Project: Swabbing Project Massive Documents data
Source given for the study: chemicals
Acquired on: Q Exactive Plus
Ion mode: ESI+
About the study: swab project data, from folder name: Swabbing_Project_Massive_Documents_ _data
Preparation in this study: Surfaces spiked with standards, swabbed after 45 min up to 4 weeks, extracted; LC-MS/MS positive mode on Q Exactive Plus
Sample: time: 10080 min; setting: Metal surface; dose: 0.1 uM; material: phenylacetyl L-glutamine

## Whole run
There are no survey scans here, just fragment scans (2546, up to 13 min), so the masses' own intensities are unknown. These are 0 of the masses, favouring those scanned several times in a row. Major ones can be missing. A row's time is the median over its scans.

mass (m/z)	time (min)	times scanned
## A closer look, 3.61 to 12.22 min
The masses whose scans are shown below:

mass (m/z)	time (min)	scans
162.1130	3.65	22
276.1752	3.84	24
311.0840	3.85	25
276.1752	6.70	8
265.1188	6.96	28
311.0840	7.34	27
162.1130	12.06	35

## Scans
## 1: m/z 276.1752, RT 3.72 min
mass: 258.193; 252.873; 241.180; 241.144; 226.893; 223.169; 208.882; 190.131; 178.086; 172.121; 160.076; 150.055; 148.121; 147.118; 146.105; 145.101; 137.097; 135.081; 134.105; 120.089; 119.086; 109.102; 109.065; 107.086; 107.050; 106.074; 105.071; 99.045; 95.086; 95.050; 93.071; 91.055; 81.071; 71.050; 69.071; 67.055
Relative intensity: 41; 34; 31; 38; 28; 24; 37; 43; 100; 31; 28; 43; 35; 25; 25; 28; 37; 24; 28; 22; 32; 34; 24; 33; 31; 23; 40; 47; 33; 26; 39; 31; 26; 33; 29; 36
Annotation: Ion formula probably C20H22N+. The call may need more than this one scan. Much of the strong signal is not assigned to this ion.

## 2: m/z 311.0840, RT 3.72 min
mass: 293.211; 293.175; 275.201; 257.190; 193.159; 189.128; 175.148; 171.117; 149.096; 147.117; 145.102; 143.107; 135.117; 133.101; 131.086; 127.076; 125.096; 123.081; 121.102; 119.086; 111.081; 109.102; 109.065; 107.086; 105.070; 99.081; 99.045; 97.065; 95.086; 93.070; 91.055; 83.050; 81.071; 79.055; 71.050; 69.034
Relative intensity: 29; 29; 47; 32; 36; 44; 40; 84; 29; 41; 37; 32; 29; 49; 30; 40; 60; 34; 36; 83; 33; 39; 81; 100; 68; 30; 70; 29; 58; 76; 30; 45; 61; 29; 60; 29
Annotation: [M+H]+ of C12H14N4O4S; probably Sulfadimethoxine, COc1cc(NS(=O)(=O)c2ccc(N)cc2)nc(OC)n1 or a near isomer. This scan alone may not settle the call. Estimated probability 0.83.
Peak formulas, by exact mass: 149.096 C10H13O+ | 135.117 C10H15+ | 133.101 C10H13+ | 131.086 C10H11+ | 127.076 C7H11O2+ | 125.096 C8H13O+ | 123.081 C8H11O+ | 121.102 C9H13+ | 119.086 C9H11+ | 111.081 C7H11O+ | 109.102 C8H13+ | 109.065 C7H9O+ | 107.086 C8H11+ | 105.070 C8H9+ | 99.081 C6H11O+ | 99.045 C5H7O2+ | 97.065 C6H9O+ | 95.086 C7H11+ | 93.070 C7H9+ | 91.055 C7H7+ | 83.050 C5H7O+ | 81.071 C6H9+ | 79.055 C6H7+ | 71.050 C4H7O+ | 69.034 C4H5O+
Structure candidates for C12H14N4O4S [M+H]+, most likely first: Sulfadimethoxine, COc1cc(NS(=O)(=O)c2ccc(N)cc2)nc(OC)n1 (0.35) | Sulfadoxine, COc1ncnc(NS(=O)(=O)c2ccc(N)cc2)c1OC (0.07) | sulphamoprine, COc1cc(OC)nc(NS(=O)(=O)c2ccc(N)cc2)n1 (0.05) | not listed (0.53)

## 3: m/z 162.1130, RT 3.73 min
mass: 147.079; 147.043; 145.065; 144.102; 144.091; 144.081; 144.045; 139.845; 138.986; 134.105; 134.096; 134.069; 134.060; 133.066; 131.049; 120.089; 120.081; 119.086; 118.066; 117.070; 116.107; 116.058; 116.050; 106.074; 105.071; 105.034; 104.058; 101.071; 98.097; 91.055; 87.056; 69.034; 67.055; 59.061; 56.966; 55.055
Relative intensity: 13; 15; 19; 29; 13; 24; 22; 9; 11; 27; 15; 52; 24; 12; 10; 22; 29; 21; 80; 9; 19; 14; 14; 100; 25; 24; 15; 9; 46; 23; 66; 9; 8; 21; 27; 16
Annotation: The ion is C7H16NO3+. Much of the strong signal is not assigned to this ion.

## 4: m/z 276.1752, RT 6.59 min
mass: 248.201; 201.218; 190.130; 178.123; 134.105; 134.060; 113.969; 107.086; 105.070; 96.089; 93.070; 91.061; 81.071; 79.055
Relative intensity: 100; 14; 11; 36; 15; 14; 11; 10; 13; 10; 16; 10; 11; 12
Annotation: Ion formula probably C20H22N+. This scan alone may not settle the call.

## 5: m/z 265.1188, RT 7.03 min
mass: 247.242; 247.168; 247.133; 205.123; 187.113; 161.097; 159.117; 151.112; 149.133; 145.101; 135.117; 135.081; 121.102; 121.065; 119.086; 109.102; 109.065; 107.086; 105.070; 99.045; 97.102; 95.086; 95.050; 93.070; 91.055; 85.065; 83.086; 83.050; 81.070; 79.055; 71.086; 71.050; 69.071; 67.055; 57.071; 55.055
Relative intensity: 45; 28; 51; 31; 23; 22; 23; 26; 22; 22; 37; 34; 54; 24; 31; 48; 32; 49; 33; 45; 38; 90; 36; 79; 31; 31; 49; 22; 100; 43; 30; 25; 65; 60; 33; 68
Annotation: The ion is C13H17N2O4+. This scan alone may not settle the call. Estimated probability 0.93.
Peak formulas, by exact mass: 161.097 C11H13O+ | 159.117 C12H15+ | 151.112 C10H15O+ | 149.133 C11H17+ | 145.101 C11H13+ | 135.117 C10H15+ | 135.081 C9H11O+ | 121.102 C9H13+ | 121.065 C8H9O+ | 119.086 C9H11+ | 109.102 C8H13+ | 109.065 C7H9O+ | 107.086 C8H11+ | 105.070 C8H9+ | 99.045 C5H7O2+ | 97.102 C7H13+ | 95.086 C7H11+ | 95.050 C6H7O+ | 93.070 C7H9+ | 91.055 C7H7+ | 85.065 C5H9O+ | 83.086 C6H11+ | 83.050 C5H7O+ | 81.070 C6H9+ | 79.055 C6H7+ | 71.086 C5H11+ | 71.050 C4H7O+ | 69.071 C5H9+ | 67.055 C5H7+ | 57.071 C4H9+ | 55.055 C4H7+

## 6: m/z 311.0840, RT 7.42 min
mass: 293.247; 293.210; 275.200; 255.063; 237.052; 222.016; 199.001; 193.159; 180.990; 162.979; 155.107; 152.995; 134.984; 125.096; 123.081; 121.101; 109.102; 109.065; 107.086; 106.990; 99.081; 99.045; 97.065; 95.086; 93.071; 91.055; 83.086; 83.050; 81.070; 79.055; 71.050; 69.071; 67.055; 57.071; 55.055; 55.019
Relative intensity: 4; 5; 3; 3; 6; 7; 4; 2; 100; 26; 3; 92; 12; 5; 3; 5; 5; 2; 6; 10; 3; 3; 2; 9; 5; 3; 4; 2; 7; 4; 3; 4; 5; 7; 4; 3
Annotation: Fragments with one fitting formula: 107.086 C8H11+, 95.086 C7H11+, 93.071 C7H9+, 81.070 C6H9+, 67.055 C5H7+, 57.071 C4H9+. Formula: undetermined. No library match.

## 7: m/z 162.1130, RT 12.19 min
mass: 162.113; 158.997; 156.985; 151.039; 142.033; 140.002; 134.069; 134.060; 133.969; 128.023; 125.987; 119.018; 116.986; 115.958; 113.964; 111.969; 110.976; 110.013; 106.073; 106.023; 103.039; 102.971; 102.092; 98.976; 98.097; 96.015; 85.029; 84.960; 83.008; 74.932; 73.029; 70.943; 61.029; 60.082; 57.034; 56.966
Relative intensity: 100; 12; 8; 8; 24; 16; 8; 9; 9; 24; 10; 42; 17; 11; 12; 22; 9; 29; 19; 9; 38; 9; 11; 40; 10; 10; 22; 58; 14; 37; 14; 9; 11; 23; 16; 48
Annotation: The ion is C7H16NO3+. Much of the strong signal is not assigned to this ion.

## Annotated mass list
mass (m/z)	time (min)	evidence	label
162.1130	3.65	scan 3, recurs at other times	probably C7H16NO3+ (the spectrum may be mixed) (perhaps background, or a peak's tail)
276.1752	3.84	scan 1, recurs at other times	tentatively C20H22N+ (the spectrum may be mixed) (perhaps background, or a peak's tail)
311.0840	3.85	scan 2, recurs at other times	likely Sulfadimethoxine or an isomer, C12H14N4O4S [M+H]+, often an added standard (perhaps background, or a peak's tail)
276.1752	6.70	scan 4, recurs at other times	tentatively C20H22N+ (perhaps background, or a peak's tail)
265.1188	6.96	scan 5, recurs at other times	probably C13H17N2O4+ (perhaps background, or a peak's tail)
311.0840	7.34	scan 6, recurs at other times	not assigned (perhaps background, or a peak's tail)
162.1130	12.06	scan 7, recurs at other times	probably C7H16NO3+ (the spectrum may be mixed) (perhaps background, or a peak's tail)